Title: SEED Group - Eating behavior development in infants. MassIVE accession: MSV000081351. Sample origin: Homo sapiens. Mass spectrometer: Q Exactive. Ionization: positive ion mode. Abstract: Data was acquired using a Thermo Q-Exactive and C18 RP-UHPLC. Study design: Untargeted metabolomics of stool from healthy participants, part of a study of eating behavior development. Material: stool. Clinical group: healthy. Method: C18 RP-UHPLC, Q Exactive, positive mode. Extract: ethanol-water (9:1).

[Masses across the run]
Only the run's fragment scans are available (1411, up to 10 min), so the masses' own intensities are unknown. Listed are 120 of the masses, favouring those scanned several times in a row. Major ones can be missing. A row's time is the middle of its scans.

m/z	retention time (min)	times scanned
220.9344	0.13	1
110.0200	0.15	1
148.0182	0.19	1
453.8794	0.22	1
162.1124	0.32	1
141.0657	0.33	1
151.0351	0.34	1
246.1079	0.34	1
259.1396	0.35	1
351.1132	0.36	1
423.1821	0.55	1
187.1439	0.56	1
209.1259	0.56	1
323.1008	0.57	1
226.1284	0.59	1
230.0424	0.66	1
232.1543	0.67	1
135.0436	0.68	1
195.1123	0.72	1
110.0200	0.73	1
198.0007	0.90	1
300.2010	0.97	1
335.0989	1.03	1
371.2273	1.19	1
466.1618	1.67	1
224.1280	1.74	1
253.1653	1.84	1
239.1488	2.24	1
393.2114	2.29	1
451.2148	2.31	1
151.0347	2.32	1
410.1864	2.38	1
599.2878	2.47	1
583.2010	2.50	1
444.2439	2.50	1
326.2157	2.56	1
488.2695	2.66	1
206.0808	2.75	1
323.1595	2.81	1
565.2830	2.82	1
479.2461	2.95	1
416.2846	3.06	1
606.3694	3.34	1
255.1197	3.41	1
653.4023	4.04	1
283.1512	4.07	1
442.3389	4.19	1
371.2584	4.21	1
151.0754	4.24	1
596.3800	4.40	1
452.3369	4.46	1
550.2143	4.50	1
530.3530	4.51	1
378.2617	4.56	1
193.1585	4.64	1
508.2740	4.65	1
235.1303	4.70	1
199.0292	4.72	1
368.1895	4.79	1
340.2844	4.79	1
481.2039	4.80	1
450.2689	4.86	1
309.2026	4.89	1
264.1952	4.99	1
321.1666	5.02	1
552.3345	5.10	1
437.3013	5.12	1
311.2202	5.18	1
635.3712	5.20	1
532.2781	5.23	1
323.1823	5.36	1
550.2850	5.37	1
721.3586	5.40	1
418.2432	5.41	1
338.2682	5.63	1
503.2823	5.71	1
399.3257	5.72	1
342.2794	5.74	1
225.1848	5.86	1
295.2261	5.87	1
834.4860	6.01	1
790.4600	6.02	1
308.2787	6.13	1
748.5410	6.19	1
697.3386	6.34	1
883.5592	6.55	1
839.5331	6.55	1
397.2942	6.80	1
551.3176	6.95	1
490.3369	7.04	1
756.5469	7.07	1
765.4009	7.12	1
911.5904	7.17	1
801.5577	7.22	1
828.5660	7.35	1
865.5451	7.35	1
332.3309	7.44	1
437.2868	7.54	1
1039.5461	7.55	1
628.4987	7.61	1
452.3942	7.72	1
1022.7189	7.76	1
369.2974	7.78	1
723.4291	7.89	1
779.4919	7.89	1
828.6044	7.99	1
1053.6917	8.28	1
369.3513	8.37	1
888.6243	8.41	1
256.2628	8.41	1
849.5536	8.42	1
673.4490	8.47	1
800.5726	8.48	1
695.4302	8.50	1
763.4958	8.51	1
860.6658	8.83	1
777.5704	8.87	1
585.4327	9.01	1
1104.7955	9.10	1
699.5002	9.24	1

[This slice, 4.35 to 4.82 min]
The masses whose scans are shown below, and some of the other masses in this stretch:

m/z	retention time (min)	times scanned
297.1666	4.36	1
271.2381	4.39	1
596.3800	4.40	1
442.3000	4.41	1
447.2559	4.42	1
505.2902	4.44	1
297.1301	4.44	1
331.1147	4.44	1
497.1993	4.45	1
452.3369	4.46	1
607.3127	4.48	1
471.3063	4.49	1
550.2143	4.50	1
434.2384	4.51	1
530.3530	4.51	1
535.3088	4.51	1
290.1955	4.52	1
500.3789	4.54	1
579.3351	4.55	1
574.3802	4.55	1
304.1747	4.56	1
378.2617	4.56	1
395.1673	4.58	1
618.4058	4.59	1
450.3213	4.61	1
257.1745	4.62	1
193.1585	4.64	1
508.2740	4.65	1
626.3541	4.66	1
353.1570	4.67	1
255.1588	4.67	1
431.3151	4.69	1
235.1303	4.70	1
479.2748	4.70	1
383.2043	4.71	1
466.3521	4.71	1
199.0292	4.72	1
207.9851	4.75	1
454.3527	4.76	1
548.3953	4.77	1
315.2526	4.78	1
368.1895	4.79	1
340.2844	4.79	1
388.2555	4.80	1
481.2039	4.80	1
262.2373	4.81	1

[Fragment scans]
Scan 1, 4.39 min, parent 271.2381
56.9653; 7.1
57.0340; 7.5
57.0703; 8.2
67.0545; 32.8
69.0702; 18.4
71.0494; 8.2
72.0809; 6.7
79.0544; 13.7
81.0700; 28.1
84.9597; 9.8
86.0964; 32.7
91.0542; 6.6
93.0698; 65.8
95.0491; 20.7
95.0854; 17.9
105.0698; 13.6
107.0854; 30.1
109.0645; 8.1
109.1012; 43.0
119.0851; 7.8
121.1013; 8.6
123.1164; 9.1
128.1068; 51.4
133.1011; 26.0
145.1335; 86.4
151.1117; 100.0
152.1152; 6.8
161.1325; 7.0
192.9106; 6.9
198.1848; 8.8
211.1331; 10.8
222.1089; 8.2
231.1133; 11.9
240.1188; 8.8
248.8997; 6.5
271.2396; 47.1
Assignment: Likely formula C15H30N2O2 ([M+H]+, ion C15H31N2O2+).
Possible structures for C15H30N2O2 [M+H]+ (probability):
  CCCCCCCC(=O)NCCCCCNC(C)=O (in silico): 0.20
  not listed: 0.80

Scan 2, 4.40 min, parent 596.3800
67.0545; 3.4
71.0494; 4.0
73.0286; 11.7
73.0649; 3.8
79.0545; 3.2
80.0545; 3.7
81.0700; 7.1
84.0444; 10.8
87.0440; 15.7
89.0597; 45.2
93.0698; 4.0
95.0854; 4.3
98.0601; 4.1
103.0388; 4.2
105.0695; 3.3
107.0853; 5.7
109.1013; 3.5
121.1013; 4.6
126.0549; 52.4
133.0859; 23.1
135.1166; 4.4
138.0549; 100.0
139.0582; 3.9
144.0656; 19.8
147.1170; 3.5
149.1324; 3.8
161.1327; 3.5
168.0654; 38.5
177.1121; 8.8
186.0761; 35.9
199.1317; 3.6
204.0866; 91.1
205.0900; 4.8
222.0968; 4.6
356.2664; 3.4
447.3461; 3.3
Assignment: Peaks explained: 204.0866 C8H14NO5+, 168.0654 C8H10NO3+, 138.0549 C7H8NO2+, 126.0549 C6H8NO2+. [M+H]+ of C32H53NO9; a weak lead is CC(=O)NC1C(OC2CC3C4CCC(C(C)CCC(=O)O)C4(C)CCC3C3(C)CCC(O)CC23)OC(CO)C(O)C1O or something close to it. Class: Steroids and steroid derivatives.
Possible structures for C32H53NO9 [M+H]+ (probability):
  CC(=O)NC1C(OC2CC3C4CCC(C(C)CCC(=O)O)C4(C)CCC3C3(C)CCC(O)CC23)OC(CO)C(O)C1O: 0.11
  CC(=O)NC1C(OC2CCC3(C)C(C2)CC(O)C2C3CCC3(C)C(C(C)CCC(=O)O)CCC23)OC(CO)C(O)C1O: 0.08
  CC(=O)NC1C(OC2CC3CC(O)CCC3(C)C3CCC4(C)C(C(C)CCC(=O)O)CCC4C23)OC(CO)C(O)C1O: 0.05
  CC(=O)NC1C(OC2CCC3(C)C(CCC4C3CC(O)C3(C)C(C(C)CCC(=O)O)CCC43)C2)OC(CO)C(O)C1O: 0.05
  CC(=O)NC1C(OC2CCC3(C)C(C2)C(O)CC2C4CCC(C(C)CCC(=O)O)C4(C)CCC23)OC(CO)C(O)C1O: 0.04
  not listed: 0.67

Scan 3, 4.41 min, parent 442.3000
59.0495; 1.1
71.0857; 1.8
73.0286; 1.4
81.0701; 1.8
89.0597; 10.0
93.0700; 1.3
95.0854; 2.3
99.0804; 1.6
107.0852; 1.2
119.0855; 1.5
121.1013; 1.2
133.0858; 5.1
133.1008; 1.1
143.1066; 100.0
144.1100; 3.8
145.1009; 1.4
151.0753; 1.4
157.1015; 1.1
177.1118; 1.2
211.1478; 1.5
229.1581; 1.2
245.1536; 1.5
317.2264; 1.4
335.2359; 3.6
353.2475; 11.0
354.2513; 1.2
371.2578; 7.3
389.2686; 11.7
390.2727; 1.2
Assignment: Assigned product ions: 143.1066 C8H15O2+, 89.0597 C4H9O2+. Tentatively CCCCCC(=O)OCCOCCOCCOCCOCCOCCOCCO (C20H40O9, [M+NH4]+).
Possible structures for C20H40O9 [M+NH4]+ (probability):
  CCCCCC(=O)OCCOCCOCCOCCOCCOCCOCCO: 0.59
  not listed: 0.41

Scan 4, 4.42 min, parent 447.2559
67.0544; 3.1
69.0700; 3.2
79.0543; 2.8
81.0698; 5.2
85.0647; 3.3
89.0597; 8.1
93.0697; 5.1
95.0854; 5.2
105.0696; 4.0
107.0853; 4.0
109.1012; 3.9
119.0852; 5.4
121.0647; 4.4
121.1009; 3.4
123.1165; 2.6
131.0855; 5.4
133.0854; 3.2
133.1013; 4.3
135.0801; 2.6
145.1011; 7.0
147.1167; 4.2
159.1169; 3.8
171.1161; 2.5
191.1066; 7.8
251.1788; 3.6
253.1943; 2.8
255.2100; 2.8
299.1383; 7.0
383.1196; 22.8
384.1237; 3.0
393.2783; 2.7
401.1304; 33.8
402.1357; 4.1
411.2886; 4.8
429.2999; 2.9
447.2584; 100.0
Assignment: Elutes with scan 3, and together they fit one molecule, C20H40O9, as [M+NH4]+ there and [M+Na]+ here. The ion is then C20H40NaO9+.

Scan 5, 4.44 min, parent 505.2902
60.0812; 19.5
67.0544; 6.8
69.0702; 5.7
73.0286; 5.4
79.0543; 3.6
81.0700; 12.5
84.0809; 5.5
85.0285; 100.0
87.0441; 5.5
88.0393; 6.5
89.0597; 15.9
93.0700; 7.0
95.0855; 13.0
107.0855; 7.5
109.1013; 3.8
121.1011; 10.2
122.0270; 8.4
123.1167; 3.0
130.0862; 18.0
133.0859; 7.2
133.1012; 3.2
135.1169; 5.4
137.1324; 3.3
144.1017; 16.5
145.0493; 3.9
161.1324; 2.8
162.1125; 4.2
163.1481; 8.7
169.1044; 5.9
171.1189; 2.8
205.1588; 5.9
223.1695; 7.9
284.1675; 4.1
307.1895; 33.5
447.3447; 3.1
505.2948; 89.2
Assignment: Formula candidates: C27H41N2O7+, score 0.64. If C27H41N2O7+: fragments: 307.1895 C18H27O4+, 144.1017 C7H14NO2+, 130.0862 C6H12NO2+, 95.0855 C7H11+, 85.0285 C4H5O2+, 60.0812 C3H10N+. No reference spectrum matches.

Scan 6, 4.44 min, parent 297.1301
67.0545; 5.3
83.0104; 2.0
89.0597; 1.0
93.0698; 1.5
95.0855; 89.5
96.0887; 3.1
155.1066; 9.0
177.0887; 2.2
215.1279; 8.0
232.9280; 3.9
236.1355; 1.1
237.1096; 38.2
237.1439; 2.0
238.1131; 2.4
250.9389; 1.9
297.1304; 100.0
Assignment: Mass differences fit C2H4O2 to 237.1096. Peaks explained: 237.1096 C11H18NaO4+, 95.0855 C7H11+. Likely formula C13H22O6 ([M+Na]+, ion C13H22NaO6+).
Possible structures for C13H22O6 [M+Na]+ (probability):
  (3,5-diacetyloxy-2,4-dimethylpentyl) acetate, CC(=O)OCC(C)C(OC(C)=O)C(C)COC(C)=O: 0.05
  2,2-bis(acetyloxymethyl)pentyl acetate, CCCC(COC(C)=O)(COC(C)=O)COC(C)=O: 0.05
  4,7-diacetyloxyheptyl acetate, CC(=O)OCCCC(CCCOC(C)=O)OC(C)=O: 0.04
  not listed: 0.86

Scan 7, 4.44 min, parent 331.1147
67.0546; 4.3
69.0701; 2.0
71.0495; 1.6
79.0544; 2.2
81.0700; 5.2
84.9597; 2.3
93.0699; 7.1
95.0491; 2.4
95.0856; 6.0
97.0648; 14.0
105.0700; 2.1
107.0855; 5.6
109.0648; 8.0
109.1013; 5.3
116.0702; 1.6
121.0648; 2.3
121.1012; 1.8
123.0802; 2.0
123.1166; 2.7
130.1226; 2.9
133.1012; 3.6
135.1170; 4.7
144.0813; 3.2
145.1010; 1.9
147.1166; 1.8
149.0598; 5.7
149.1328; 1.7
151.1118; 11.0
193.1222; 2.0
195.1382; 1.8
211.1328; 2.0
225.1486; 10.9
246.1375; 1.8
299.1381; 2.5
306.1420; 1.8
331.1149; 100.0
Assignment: Best ion formula, uncertain: C16H20NaO6+. A better scan would help confirm this.

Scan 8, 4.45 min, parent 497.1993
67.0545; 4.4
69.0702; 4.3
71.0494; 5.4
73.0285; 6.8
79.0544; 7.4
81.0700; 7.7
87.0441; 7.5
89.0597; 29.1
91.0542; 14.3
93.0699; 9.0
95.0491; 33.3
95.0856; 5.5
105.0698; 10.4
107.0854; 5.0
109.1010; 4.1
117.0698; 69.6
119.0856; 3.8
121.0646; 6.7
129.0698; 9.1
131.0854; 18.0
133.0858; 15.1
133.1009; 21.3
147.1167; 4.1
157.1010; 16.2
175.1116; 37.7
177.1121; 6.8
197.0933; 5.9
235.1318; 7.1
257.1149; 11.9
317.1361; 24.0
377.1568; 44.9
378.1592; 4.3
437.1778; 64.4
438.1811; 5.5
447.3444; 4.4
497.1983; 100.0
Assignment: Mass differences fit C2H4O2 to 437.1778, C6H12O6 to 317.1361. Fragment formulas: 437.1778 C20H30NaO9+, 377.1568 C18H26NaO7+, 117.0698 C9H9+. Likely formula C22H34O11 ([M+Na]+, ion C22H34NaO11+).

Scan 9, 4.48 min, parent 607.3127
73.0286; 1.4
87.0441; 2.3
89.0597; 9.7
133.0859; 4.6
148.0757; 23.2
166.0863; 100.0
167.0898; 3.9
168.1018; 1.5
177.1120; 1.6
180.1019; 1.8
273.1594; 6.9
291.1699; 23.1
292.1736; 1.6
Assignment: Fragments: 166.0863 C9H12NO2+, 148.0757 C9H10NO+. Best ion formula, uncertain: C33H43N4O7+. Class: Tetrapyrroles and derivatives.

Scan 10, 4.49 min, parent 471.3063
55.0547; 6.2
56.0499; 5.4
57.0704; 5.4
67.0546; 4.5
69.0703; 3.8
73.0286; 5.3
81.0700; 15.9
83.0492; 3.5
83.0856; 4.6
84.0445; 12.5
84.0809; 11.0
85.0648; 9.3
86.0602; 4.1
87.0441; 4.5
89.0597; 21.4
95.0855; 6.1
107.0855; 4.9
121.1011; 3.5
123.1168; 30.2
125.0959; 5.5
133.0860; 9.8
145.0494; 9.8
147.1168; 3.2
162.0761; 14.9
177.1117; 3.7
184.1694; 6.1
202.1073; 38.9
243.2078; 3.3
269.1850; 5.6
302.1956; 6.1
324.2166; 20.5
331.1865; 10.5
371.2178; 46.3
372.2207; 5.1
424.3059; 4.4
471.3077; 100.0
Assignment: Best ion formula, uncertain: C24H43N2O7+. A better scan would help confirm this.

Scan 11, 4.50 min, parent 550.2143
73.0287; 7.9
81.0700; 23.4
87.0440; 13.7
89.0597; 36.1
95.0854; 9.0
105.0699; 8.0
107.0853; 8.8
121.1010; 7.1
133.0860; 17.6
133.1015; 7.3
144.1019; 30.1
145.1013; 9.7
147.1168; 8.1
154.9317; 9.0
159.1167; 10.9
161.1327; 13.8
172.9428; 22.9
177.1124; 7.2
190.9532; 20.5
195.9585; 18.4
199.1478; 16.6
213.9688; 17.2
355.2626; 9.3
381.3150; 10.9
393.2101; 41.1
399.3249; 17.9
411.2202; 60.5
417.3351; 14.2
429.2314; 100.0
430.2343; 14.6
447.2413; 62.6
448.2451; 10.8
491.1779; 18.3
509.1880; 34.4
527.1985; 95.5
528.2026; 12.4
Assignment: Fragments with one fitting formula: 161.1327 C12H17+, 144.1019 C7H14NO2+, 89.0597 C4H9O2+, 87.0440 C4H7O2+, 81.0700 C6H9+. Often a marker: 89.0597 (polyethylene glycol unit); isomers are possible. No formula scored well. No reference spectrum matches.

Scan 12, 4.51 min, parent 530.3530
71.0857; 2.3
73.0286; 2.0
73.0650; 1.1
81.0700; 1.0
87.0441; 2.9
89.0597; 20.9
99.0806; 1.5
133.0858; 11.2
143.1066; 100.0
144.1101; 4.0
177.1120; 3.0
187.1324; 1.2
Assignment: Fragment formulas: 143.1066 C8H15O2+, 89.0597 C4H9O2+. Tentatively CCCCCC(=O)OCCOCCOCCOCCOCCOCCOCCOCCOCCO (C24H48O11, [M+NH4]+).
Possible structures for C24H48O11 [M+NH4]+ (probability):
  CCCCCC(=O)OCCOCCOCCOCCOCCOCCOCCOCCOCCO: 0.68
  not listed: 0.32

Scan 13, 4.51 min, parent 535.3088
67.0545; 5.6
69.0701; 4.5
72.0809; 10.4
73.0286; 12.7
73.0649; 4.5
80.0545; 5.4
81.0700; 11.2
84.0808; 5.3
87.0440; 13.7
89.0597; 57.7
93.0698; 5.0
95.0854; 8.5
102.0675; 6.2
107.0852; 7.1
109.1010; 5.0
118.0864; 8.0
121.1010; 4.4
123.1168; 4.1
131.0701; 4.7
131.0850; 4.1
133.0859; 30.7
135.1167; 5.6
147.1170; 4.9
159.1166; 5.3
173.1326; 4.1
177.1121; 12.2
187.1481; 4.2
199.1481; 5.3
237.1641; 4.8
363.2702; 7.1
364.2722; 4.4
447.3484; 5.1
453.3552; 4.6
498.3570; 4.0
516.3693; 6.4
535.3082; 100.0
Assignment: Comes out with scan 12, and the two masses fit one molecule, C24H48O11, as [M+NH4]+ there and [M+Na]+ here. Tentatively CCCCCC(=O)OCCOCCOCCOCCOCCOCCOCCOCCOCCO (C24H48O11, [M+Na]+). Another ion of the same compound would help confirm this.

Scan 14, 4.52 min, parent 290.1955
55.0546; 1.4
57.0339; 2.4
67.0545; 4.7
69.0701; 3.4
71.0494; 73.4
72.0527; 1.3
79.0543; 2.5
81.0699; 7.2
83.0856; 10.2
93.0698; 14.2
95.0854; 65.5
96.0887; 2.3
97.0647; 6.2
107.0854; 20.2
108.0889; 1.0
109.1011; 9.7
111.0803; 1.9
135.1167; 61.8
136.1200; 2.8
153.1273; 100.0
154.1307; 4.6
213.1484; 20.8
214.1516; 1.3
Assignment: Fragments: 153.1273 C10H17O+, 135.1167 C10H15+, 95.0854 C7H11+, 71.0494 C4H7O+. Likely formula C14H24O5 ([M+NH4]+, ion C14H28NO5+).

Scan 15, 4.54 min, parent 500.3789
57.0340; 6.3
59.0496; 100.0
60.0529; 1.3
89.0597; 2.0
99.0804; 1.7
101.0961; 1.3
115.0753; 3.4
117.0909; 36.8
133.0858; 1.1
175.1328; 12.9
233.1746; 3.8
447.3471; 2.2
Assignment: Fragments: 175.1328 C9H19O3+, 117.0909 C6H13O2+, 59.0496 C3H7O+, 57.0340 C3H5O+. Likely PPG (8), CC(O)COC(C)COC(C)COC(C)COC(C)COC(C)COC(C)COC(C)CO (C24H50O9, [M+NH4]+). Class: Organooxygen compounds.
Possible structures for C24H50O9 [M+NH4]+ (probability):
  PPG (8), CC(O)COC(C)COC(C)COC(C)COC(C)COC(C)COC(C)COC(C)CO: 0.72
  CC(O)COC(C)COC(C)COC(C)COCC(C)OCC(C)OCC(C)OCC(C)O: 0.06
  not listed: 0.22

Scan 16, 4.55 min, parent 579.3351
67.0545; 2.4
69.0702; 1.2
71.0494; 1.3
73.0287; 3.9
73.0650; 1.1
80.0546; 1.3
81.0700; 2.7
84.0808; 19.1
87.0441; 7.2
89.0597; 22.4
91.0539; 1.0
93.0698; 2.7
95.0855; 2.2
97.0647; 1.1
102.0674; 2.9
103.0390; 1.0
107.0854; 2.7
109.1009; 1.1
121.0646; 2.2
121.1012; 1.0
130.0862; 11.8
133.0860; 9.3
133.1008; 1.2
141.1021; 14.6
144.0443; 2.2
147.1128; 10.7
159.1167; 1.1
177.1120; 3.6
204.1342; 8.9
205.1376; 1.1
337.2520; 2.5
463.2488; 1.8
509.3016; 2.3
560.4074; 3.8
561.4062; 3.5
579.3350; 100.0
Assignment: Fragments with one fitting formula: 147.1128 C6H15N2O2+, 141.1021 C7H13N2O+, 130.0862 C6H12NO2+, 89.0597 C4H9O2+, 84.0808 C5H10N+. Often a marker: 89.0597 (polyethylene glycol unit), 84.0808 (lysine or pipecolate immonium); isomers are possible. No formula scored well. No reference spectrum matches.

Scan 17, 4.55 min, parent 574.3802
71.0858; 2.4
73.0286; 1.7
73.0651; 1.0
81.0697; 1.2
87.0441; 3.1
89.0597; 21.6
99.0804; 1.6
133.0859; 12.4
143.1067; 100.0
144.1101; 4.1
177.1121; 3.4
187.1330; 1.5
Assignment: Assigned ions: 143.1067 C8H15O2+, 89.0597 C4H9O2+. Likely CCCCCC(=O)OCCOCCOCCOCCOCCOCCOCCOCCOCCOCCO (C26H52O12, [M+NH4]+). Class: Fatty Acyls.
Possible structures for C26H52O12 [M+NH4]+ (probability):
  CCCCCC(=O)OCCOCCOCCOCCOCCOCCOCCOCCOCCOCCO: 0.73
  not listed: 0.27

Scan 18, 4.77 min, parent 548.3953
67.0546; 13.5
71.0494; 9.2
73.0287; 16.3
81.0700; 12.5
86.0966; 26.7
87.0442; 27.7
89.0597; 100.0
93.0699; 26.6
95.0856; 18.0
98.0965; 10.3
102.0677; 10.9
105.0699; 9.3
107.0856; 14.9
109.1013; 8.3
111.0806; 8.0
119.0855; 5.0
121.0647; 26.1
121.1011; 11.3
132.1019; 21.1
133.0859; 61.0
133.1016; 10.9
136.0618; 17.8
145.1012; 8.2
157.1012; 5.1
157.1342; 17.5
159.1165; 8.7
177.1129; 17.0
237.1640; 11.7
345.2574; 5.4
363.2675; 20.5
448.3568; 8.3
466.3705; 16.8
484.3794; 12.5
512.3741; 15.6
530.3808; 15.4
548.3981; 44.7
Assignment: Mass differences fit 2 H2O to 512.3741, CH2O2 + H2O to 484.3794. Fragments with one fitting formula: 121.0647 C8H9O+, 93.0699 C7H9+, 89.0597 C4H9O2+, 87.0442 C4H7O2+, 86.0966 C5H12N+. Often a marker: 89.0597 (polyethylene glycol unit), 86.0966 (leucine or isoleucine immonium); isomers are possible. No formula scored well. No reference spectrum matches.

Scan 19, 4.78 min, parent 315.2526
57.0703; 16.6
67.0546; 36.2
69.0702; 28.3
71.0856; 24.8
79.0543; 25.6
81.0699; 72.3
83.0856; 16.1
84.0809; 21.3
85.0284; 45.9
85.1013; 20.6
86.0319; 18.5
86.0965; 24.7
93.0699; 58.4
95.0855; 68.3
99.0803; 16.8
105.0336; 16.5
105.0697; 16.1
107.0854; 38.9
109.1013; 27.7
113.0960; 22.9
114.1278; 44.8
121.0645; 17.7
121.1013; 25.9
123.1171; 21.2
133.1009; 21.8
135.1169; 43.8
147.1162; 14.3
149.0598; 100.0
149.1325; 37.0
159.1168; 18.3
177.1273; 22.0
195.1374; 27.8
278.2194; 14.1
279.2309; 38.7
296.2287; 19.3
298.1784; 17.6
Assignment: Mass differences fit 2 H2O to 279.2309. Fragments with one fitting formula: 114.1278 C7H16N+, 95.0855 C7H11+, 93.0699 C7H9+, 85.0284 C4H5O2+, 81.0699 C6H9+. No formula scored well. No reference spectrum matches.

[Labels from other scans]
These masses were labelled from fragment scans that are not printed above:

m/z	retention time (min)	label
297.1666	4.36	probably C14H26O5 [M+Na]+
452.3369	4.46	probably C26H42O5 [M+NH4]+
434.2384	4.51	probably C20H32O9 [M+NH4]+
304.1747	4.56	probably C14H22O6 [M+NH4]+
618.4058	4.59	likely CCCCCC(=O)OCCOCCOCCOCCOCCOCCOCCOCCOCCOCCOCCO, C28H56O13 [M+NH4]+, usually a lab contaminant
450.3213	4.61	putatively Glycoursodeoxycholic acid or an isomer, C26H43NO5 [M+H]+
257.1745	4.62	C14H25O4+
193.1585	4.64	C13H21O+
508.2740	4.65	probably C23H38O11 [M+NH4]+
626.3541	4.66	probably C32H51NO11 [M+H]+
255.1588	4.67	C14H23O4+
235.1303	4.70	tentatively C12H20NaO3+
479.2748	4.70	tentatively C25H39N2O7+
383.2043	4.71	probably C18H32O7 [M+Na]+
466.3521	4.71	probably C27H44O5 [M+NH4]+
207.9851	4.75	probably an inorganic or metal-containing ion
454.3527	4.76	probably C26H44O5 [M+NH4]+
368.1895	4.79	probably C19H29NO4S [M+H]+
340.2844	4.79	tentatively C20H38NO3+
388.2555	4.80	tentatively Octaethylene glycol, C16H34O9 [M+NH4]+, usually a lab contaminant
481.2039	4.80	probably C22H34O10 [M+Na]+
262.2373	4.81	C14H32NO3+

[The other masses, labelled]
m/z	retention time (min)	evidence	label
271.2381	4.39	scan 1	probably C15H30N2O2 [M+H]+
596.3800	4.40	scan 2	tentatively CC(=O)NC1C(OC2CC3C4CCC(C(C)CCC(=O)O)C4(C)CCC3C3(C)CCC(O)CC23)OC(CO)C(O)C1O or an isomer, C32H53NO9 [M+H]+
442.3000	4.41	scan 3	tentatively CCCCCC(=O)OCCOCCOCCOCCOCCOCCOCCO, C20H40O9 [M+NH4]+, usually a lab contaminant
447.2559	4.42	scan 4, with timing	probably [M+Na]+ of the molecule that gives 442.3000 (tentatively CCCCCC(=O)OCCOCCOCCOCCOCCOCCOCCO), usually a lab contaminant
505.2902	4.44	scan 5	unassigned
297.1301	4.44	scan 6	probably C13H22O6 [M+Na]+
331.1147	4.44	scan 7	tentatively C16H20NaO6+
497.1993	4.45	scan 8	probably C22H34O11 [M+Na]+
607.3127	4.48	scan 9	tentatively C33H43N4O7+
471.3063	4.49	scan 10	tentatively C24H43N2O7+
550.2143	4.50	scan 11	unassigned
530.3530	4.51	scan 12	tentatively CCCCCC(=O)OCCOCCOCCOCCOCCOCCOCCOCCOCCO, C24H48O11 [M+NH4]+, usually a lab contaminant
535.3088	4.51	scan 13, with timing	probably [M+Na]+ of the molecule that gives 530.3530 (tentatively CCCCCC(=O)OCCOCCOCCOCCOCCOCCOCCOCCOCCO), usually a lab contaminant
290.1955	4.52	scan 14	probably C14H24O5 [M+NH4]+
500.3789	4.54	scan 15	likely PPG (8), C24H50O9 [M+NH4]+, usually a lab contaminant
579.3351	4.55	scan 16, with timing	probably [M+Na]+ of the molecule that gives 574.3802 (likely CCCCCC(=O)OCCOCCOCCOCCOCCOCCOCCOCCOCCOCCO), usually a lab contaminant
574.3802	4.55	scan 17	likely CCCCCC(=O)OCCOCCOCCOCCOCCOCCOCCOCCOCCOCCO, C26H52O12 [M+NH4]+, usually a lab contaminant
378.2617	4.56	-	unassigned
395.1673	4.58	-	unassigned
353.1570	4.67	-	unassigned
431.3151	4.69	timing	probably [M+H-H2O]+ of the molecule that gives 466.3521 (C27H44O5)
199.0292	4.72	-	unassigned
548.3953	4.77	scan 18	unassigned
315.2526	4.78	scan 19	unassigned

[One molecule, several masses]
- At 4.41 min, 2 masses probably come from one molecule, tentatively CCCCCC(=O)OCCOCCOCCOCCOCCOCCOCCO (C20H40O9), usually a lab contaminant: 442.3000 [M+NH4]+ and 447.2559 [M+Na]+.
- At 4.51 min, 2 masses probably come from one molecule, tentatively CCCCCC(=O)OCCOCCOCCOCCOCCOCCOCCOCCOCCO (C24H48O11), usually a lab contaminant: 530.3530 [M+NH4]+ and 535.3088 [M+Na]+.
- At 4.55 min, 2 masses probably come from one molecule, likely CCCCCC(=O)OCCOCCOCCOCCOCCOCCOCCOCCOCCOCCO (C26H52O12), usually a lab contaminant: 574.3802 [M+NH4]+ and 579.3351 [M+Na]+.
- At 4.71 min, 2 masses probably come from one molecule, C27H44O5: 466.3521 [M+NH4]+ and 431.3151 [M+H-H2O]+.